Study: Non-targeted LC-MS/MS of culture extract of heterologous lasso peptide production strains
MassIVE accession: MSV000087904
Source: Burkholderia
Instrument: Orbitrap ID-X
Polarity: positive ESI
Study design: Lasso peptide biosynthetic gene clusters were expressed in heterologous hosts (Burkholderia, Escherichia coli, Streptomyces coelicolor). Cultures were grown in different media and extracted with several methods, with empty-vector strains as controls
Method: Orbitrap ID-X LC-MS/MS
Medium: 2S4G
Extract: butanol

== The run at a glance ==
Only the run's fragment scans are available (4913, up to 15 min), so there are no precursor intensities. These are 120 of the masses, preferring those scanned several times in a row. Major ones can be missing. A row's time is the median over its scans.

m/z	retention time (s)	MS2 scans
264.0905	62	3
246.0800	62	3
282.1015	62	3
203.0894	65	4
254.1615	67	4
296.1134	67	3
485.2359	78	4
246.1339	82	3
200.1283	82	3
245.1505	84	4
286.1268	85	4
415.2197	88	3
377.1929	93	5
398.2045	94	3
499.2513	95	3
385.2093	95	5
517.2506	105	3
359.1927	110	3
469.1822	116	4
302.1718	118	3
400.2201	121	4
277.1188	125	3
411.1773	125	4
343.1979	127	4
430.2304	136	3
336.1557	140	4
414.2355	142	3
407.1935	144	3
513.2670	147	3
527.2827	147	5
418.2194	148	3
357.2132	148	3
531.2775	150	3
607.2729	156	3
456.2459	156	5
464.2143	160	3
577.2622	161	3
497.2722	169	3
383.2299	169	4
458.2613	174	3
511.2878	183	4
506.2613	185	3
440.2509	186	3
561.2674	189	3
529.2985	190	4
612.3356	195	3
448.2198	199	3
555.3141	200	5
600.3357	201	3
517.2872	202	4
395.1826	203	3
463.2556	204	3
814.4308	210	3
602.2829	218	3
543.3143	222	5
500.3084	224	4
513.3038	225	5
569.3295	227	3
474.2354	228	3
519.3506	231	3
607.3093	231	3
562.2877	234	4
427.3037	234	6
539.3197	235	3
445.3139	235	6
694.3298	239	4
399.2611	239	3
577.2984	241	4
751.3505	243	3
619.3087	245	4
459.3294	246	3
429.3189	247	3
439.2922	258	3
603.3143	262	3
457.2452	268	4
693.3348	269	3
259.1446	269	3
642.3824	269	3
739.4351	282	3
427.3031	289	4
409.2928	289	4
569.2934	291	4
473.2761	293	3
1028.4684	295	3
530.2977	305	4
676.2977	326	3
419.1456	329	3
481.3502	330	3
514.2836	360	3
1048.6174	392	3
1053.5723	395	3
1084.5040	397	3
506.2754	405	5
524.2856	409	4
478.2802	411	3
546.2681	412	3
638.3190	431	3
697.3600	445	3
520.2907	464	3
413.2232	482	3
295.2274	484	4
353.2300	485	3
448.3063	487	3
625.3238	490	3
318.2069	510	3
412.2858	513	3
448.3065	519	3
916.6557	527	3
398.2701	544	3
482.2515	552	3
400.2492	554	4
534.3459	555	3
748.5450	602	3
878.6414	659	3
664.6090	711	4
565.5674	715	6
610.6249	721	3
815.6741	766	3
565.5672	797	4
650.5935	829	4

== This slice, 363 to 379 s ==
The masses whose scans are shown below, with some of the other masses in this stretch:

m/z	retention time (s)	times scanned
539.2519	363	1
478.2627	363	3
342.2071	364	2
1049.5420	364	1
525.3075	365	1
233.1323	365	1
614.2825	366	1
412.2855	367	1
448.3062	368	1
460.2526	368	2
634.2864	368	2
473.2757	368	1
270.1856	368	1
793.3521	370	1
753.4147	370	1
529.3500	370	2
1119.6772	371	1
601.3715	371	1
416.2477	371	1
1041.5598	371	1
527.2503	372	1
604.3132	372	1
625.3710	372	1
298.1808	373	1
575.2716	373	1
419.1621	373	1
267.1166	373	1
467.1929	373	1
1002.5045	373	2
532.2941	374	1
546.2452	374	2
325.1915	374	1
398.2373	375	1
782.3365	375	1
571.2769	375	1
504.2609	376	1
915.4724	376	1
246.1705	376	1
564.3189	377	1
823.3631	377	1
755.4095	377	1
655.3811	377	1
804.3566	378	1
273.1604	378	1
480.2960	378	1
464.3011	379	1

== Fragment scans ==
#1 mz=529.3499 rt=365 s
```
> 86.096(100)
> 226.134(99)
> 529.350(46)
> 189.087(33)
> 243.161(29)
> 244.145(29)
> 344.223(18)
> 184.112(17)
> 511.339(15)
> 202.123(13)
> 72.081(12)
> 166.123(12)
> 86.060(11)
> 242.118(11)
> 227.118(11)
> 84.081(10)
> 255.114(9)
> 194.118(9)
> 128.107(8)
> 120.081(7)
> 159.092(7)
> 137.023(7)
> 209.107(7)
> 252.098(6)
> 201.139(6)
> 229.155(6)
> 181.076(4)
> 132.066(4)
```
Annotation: C28H45N6O4+; most likely C28H44N6O4 as [M+H]+. No structure assigned.
Assigned peaks: m/z 529.350 C28H45N6O4+ (precursor); m/z 511.339 C28H43N6O3+ (H2O lost); m/z 344.223 C21H30NO3+ (C7H15N5O lost); m/z 255.114 C15H15N2O2+; m/z 252.098 C11H14N3O4+; m/z 244.145 C14H18N3O+; m/z 243.161 C14H19N4+; m/z 242.118 C15H16NO2+; m/z 229.155 C11H21N2O3+; m/z 227.118 C14H15N2O+; m/z 226.134 C14H16N3+; m/z 209.107 C14H13N2+; m/z 202.123 C13H16NO+; m/z 201.139 C13H17N2+; m/z 194.118 C11H16NO2+; m/z 189.087 C7H13N2O4+; m/z 184.112 C13H14N+; m/z 181.076 C12H9N2+; m/z 166.123 C10H16NO+; m/z 159.092 C10H11N2+; m/z 137.023 C7H5O3+; m/z 132.066 C5H10NO3+; m/z 128.107 C7H14NO+; m/z 120.081 C8H10N+; m/z 86.096 C5H12N+; m/z 86.060 C4H8NO+; m/z 84.081 C5H10N+; m/z 72.081 C4H10N+

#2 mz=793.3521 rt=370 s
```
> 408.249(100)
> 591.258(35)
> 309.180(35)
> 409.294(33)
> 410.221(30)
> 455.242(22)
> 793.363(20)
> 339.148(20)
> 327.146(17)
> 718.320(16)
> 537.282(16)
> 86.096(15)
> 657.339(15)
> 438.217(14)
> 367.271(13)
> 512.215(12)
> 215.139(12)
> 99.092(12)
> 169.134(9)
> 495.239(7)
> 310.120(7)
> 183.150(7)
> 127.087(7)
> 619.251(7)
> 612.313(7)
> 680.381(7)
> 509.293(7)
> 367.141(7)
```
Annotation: Precursor loses C2H5NO2 to 718.320. Fragments with one fitting formula: 169.134 C9H17N2O+, 127.087 C6H11N2O+, 99.092 C5H11N2+, 86.096 C5H12N+. No formula scored well. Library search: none.

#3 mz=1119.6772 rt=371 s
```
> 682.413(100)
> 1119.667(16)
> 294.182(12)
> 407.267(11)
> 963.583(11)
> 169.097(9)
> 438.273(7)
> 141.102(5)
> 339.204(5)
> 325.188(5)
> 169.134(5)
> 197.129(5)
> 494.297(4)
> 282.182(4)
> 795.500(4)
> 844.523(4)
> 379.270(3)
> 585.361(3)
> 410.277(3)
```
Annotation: Fragments with one fitting formula: 169.097 C8H13N2O2+, 141.102 C7H13N2O+. No formula scored well. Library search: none.

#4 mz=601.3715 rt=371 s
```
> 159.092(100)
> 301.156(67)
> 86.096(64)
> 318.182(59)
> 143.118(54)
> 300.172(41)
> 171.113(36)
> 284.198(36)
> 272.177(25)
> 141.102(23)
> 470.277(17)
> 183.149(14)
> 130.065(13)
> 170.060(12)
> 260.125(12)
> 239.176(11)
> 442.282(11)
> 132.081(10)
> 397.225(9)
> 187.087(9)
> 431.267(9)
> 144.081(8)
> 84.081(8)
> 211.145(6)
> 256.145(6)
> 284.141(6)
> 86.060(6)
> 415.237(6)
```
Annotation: C31H49N6O6+; most likely C31H48N6O6 as [M+H]+. No structure assigned.
Assigned peaks: m/z 470.277 C25H36N5O4+ (C6H13NO2 lost); m/z 442.282 C24H36N5O3+ (C7H13NO3 lost); m/z 318.182 C17H24N3O3+; m/z 301.156 C17H21N2O3+; m/z 300.172 C17H22N3O2+; m/z 284.198 C14H26N3O3+; m/z 272.177 C16H22N3O+; m/z 260.125 C10H18N3O5+; m/z 256.145 C15H18N3O+; m/z 239.176 C13H23N2O2+; m/z 211.145 C11H19N2O2+; m/z 187.087 C11H11N2O+; m/z 183.149 C10H19N2O+; m/z 171.113 C8H15N2O2+; m/z 170.060 C11H8NO+; m/z 159.092 C10H11N2+; m/z 144.081 C10H10N+; m/z 143.118 C7H15N2O+; m/z 141.102 C7H13N2O+; m/z 132.081 C9H10N+; m/z 130.065 C9H8N+; m/z 86.096 C5H12N+; m/z 86.060 C4H8NO+; m/z 84.081 C5H10N+

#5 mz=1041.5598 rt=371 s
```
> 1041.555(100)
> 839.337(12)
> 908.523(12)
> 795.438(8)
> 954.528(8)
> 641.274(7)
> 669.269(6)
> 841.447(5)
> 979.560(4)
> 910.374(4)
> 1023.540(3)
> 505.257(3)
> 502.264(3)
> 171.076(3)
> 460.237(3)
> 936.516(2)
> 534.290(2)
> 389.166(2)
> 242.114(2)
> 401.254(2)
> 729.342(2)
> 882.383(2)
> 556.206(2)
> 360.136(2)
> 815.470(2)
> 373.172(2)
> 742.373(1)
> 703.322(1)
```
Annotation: Ion formula probably C48H78N10NaO14+. This ion alone may not settle the call.
Assigned peaks: m/z 1041.555 C48H78N10NaO14+ (precursor); m/z 979.560 C47H76N10NaO11+ (CH2O3 lost); m/z 882.383 C40H57N7NaO14+ (C8H21N3 lost); m/z 669.269 C26H42N6NaO13+; m/z 242.114 C10H16N3O4+; m/z 171.076 C7H11N2O3+

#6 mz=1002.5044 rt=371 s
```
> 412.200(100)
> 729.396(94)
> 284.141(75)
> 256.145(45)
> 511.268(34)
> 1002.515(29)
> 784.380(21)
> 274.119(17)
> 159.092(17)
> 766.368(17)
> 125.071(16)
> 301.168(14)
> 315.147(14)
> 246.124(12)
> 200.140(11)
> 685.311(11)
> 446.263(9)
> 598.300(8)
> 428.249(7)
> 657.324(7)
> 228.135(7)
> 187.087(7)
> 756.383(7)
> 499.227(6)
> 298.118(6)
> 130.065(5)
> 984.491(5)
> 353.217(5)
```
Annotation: Fragments with one fitting formula: 159.092 C10H11N2+, 130.065 C9H8N+, 125.071 C6H9N2O+. No formula scored well. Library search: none.

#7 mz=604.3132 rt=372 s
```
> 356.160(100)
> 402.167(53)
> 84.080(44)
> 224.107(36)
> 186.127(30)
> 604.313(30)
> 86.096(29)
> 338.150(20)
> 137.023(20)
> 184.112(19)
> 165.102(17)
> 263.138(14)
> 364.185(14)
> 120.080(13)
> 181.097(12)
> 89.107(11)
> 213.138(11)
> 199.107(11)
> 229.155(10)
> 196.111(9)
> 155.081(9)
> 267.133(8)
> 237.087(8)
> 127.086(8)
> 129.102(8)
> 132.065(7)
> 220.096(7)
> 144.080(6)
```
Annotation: Fragments with one fitting formula: 155.081 C7H11N2O2+, 132.065 C5H10NO3+, 86.096 C5H12N+, 84.080 C5H10N+. No formula scored well. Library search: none.

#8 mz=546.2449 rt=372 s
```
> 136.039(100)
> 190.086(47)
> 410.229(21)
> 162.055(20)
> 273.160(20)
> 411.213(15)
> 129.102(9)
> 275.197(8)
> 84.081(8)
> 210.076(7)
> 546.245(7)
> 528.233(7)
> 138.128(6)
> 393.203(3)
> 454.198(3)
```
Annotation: C27H36N3O9+; most likely C27H35N3O9 as [M+H]+. No structure assigned.
Assigned peaks: m/z 546.245 C27H36N3O9+ (precursor); m/z 528.233 C27H34N3O8+ (H2O lost); m/z 411.213 C20H31N2O7+ (C7H5NO2 lost); m/z 410.229 C20H32N3O6+ (C7H4O3 lost); m/z 275.197 C13H27N2O4+; m/z 273.160 C16H21N2O2+; m/z 210.076 C10H12NO4+; m/z 190.086 C11H12NO2+; m/z 162.055 C9H8NO2+; m/z 138.128 C9H16N+; m/z 136.039 C7H6NO2+; m/z 129.102 C6H13N2O+; m/z 84.081 C5H10N+

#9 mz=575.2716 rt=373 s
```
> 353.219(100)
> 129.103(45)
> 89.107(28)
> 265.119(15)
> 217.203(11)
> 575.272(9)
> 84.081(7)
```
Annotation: Fragments with one fitting formula: 129.103 C6H13N2O+, 89.107 C4H13N2+, 84.081 C5H10N+. Candidate ion formulas, none certain: C28H39N4O9+ 0.13. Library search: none.

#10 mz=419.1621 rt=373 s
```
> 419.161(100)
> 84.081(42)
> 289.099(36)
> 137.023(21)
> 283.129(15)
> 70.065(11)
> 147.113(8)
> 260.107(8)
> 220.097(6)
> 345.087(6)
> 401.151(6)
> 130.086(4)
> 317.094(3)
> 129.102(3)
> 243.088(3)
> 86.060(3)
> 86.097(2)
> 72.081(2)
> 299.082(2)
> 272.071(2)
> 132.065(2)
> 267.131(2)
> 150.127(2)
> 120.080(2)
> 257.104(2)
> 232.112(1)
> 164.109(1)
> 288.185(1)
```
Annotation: Precursor loses H2O to 401.151. Fragments with one fitting formula: 147.113 C6H15N2O2+, 130.086 C6H12NO2+, 86.097 C5H12N+, 86.060 C4H8NO+, 84.081 C5H10N+, 72.081 C4H10N+, 70.065 C4H8N+. Candidate ion formulas, none certain: C19H28N2NaO5S+ 0.12. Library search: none.

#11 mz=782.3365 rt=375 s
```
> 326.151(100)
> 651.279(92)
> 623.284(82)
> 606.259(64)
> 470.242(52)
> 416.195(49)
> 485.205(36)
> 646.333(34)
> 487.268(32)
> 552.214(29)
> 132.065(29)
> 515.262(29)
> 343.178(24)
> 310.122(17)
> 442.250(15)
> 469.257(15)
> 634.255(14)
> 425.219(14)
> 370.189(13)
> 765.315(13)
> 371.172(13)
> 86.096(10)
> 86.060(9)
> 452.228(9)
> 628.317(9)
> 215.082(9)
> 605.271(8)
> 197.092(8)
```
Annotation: Fragments with one fitting formula: 132.065 C5H10NO3+, 86.096 C5H12N+, 86.060 C4H8NO+. No formula scored well. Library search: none.

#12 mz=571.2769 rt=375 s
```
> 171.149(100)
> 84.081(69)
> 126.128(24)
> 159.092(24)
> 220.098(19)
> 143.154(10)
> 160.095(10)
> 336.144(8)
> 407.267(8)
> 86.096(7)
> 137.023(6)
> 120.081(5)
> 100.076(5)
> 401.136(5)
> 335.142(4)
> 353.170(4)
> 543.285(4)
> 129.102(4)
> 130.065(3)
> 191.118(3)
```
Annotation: Fragments with one fitting formula: 171.149 C9H19N2O+, 159.092 C10H11N2+, 143.154 C8H19N2+, 126.128 C8H16N+, 120.081 C8H10N+, 100.076 C5H10NO+, 86.096 C5H12N+, 84.081 C5H10N+. Candidate ion formulas, none certain: C29H39N4O8+ 0.10. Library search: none.

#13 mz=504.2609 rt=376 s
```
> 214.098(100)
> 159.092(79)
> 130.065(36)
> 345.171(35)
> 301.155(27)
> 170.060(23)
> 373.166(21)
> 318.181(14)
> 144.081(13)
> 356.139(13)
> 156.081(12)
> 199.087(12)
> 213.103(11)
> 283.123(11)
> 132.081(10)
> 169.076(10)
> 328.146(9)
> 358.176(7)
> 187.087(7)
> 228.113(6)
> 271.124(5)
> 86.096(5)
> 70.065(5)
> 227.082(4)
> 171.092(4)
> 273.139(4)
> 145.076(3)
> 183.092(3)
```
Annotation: Tentatively CC(C)CC(NC(=O)C(Cc1c[nH]c2ccccc12)NC(=O)C(N)Cc1c[nH]c2ccccc12)C(=O)O or a related isomer (C28H33N5O4, [M+H]+).
Assigned peaks: m/z 373.166 C22H21N4O2+ (C6H13NO2 lost); m/z 358.176 C19H24N3O4+ (C9H10N2 lost); m/z 356.139 C22H18N3O2+ (C6H16N2O2 lost); m/z 345.171 C21H21N4O+ (C7H13NO3 lost); m/z 318.181 C17H24N3O3+ (C11H10N2O lost); m/z 301.155 C17H21N2O3+; m/z 283.123 C20H15N2+; m/z 271.124 C19H15N2+; m/z 228.113 C13H14N3O+; m/z 227.082 C13H11N2O2+; m/z 214.098 C12H12N3O+; m/z 213.103 C13H13N2O+; m/z 199.087 C12H11N2O+; m/z 187.087 C11H11N2O+; m/z 171.092 C11H11N2+; m/z 170.060 C11H8NO+; m/z 169.076 C11H9N2+; m/z 159.092 C10H11N2+; m/z 156.081 C11H10N+; m/z 144.081 C10H10N+; m/z 132.081 C9H10N+; m/z 130.065 C9H8N+; m/z 86.096 C5H12N+; m/z 70.065 C4H8N+
Possible structures for C28H33N5O4 [M+H]+ (probability): CC(C)CC(NC(=O)C(Cc1c[nH]c2ccccc12)NC(=O)C(N)Cc1c[nH]c2ccccc12)C(=O)O: 0.32; CCC(C)C(NC(=O)C(Cc1c[nH]c2ccccc12)NC(=O)C(N)Cc1c[nH]c2ccccc12)C(=O)O: 0.15; none of these: 0.53

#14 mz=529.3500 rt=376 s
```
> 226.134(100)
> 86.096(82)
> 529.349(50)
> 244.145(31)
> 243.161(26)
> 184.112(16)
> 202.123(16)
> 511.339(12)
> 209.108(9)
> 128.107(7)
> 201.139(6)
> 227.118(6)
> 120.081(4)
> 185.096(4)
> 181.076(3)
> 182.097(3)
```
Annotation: C28H45N6O4+; most likely C28H44N6O4 as [M+H]+. No structure assigned.
Assigned peaks: m/z 529.349 C28H45N6O4+ (precursor); m/z 511.339 C28H43N6O3+ (H2O lost); m/z 244.145 C14H18N3O+; m/z 243.161 C14H19N4+; m/z 227.118 C14H15N2O+; m/z 226.134 C14H16N3+; m/z 209.108 C14H13N2+; m/z 202.123 C13H16NO+; m/z 201.139 C13H17N2+; m/z 184.112 C13H14N+; m/z 128.107 C7H14NO+; m/z 120.081 C8H10N+; m/z 86.096 C5H12N+

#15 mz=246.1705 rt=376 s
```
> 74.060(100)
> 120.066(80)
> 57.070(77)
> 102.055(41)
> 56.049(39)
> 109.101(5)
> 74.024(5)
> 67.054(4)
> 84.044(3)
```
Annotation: The ion is C12H24NO4+. Class: Carboxylic acids and derivatives.
Assigned peaks: m/z 120.066 C4H10NO3+ (C8H14O lost); m/z 109.101 C8H13+ (C4H11NO4 lost); m/z 102.055 C4H8NO2+ (C8H16O2 lost); m/z 74.060 C3H8NO+ (C9H16O3 lost); m/z 74.024 C2H4NO2+ (C10H20O2 lost); m/z 67.054 C5H7+ (C7H17NO4 lost); m/z 57.070 C4H9+ (C8H15NO4 lost); m/z 56.049 C3H6N+ (C9H18O4 lost)

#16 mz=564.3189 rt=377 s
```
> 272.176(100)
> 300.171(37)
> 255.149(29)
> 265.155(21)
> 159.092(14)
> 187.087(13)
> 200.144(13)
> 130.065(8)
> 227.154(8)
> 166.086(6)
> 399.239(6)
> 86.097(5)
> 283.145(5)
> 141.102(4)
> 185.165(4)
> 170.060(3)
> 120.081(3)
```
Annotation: C31H42N5O5+; most likely C31H41N5O5 as [M+H]+. No structure assigned.
Assigned peaks: m/z 399.239 C22H31N4O3+ (C9H11NO2 lost); m/z 300.171 C17H22N3O2+; m/z 283.145 C17H19N2O2+; m/z 272.176 C16H22N3O+; m/z 265.155 C14H21N2O3+; m/z 255.149 C16H19N2O+; m/z 227.154 C15H19N2+; m/z 200.144 C14H18N+; m/z 187.087 C11H11N2O+; m/z 185.165 C10H21N2O+; m/z 166.086 C9H12NO2+; m/z 159.092 C10H11N2+; m/z 141.102 C7H13N2O+; m/z 130.065 C9H8N+; m/z 86.097 C5H12N+

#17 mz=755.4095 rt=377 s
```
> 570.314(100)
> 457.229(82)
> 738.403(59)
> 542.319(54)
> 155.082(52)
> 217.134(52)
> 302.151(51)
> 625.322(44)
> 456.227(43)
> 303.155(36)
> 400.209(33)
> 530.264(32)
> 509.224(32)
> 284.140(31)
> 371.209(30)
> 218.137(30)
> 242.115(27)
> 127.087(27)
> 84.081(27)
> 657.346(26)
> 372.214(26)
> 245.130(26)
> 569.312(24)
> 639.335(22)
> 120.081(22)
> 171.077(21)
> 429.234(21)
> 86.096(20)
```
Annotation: C37H55N8O9+; most likely C37H54N8O9 as [M+H]+. No structure assigned. Class: Carboxylic acids and derivatives. This scan alone may not settle the call.
Assigned peaks: m/z 657.346 C32H47N7O8+•; m/z 570.314 C26H44N5O9+ (C11H11N3 lost); m/z 542.319 C25H44N5O8+; m/z 429.234 C19H33N4O7+; m/z 303.155 C13H23N2O6+; m/z 302.151 C18H22O4+•; m/z 284.140 C16H18N3O2+; m/z 245.130 C14H17N2O2+; m/z 242.115 C11H12N7+; m/z 217.134 C13H17N2O+; m/z 171.077 C7H11N2O3+; m/z 155.082 C7H11N2O2+; m/z 127.087 C6H11N2O+; m/z 120.081 C8H10N+; m/z 86.096 C5H12N+; m/z 84.081 C5H10N+

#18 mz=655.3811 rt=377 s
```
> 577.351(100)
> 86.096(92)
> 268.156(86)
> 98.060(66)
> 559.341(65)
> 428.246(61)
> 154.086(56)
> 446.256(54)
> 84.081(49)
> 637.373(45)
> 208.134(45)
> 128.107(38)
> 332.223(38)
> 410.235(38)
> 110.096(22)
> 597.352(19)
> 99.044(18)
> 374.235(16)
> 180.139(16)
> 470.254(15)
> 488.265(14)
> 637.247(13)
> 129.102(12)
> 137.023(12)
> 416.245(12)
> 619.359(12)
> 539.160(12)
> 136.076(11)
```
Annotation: Precursor loses 2 H2O to 619.359. Fragments with one fitting formula: 154.086 C8H12NO2+, 136.076 C8H10NO+, 129.102 C6H13N2O+, 128.107 C7H14NO+, 110.096 C7H12N+, 99.044 C5H7O2+, 98.060 C5H8NO+, 86.096 C5H12N+, 84.081 C5H10N+. No formula scored well. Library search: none.

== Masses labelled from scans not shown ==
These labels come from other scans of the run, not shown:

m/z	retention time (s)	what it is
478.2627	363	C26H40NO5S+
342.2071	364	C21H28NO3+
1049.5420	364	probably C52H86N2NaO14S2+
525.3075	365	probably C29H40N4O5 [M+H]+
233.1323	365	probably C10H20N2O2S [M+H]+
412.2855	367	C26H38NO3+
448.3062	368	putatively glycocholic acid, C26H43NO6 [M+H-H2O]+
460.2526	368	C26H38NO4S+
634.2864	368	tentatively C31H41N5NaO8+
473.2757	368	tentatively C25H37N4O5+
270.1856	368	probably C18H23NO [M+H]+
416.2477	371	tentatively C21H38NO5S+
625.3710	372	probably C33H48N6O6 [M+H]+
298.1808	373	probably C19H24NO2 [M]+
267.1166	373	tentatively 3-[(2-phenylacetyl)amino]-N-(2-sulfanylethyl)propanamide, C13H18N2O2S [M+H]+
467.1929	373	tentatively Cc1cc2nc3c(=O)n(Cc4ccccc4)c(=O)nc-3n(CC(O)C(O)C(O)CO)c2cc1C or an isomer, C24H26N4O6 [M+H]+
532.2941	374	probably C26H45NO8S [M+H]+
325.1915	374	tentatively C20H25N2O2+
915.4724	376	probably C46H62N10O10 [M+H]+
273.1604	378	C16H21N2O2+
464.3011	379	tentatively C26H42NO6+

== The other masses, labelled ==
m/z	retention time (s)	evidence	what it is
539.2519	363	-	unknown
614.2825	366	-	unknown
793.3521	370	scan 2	unknown
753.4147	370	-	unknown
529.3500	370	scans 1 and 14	probably C28H44N6O4 [M+H]+
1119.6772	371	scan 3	unknown
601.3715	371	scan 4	probably C31H48N6O6 [M+H]+
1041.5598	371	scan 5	tentatively C48H78N10NaO14+
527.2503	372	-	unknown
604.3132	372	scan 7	unknown
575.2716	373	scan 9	unknown
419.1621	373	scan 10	unknown
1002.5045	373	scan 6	unknown
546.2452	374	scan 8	probably C27H35N3O9 [M+H]+
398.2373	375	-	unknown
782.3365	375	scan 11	unknown
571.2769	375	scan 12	unknown
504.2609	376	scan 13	tentatively CC(C)CC(NC(=O)C(Cc1c[nH]c2ccccc12)NC(=O)C(N)Cc1c[nH]c2ccccc12)C(=O)O or an isomer, C28H33N5O4 [M+H]+
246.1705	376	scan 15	C12H24NO4+
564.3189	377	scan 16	probably C31H41N5O5 [M+H]+
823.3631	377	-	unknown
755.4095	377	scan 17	probably C37H54N8O9 [M+H]+
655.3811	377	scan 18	unknown
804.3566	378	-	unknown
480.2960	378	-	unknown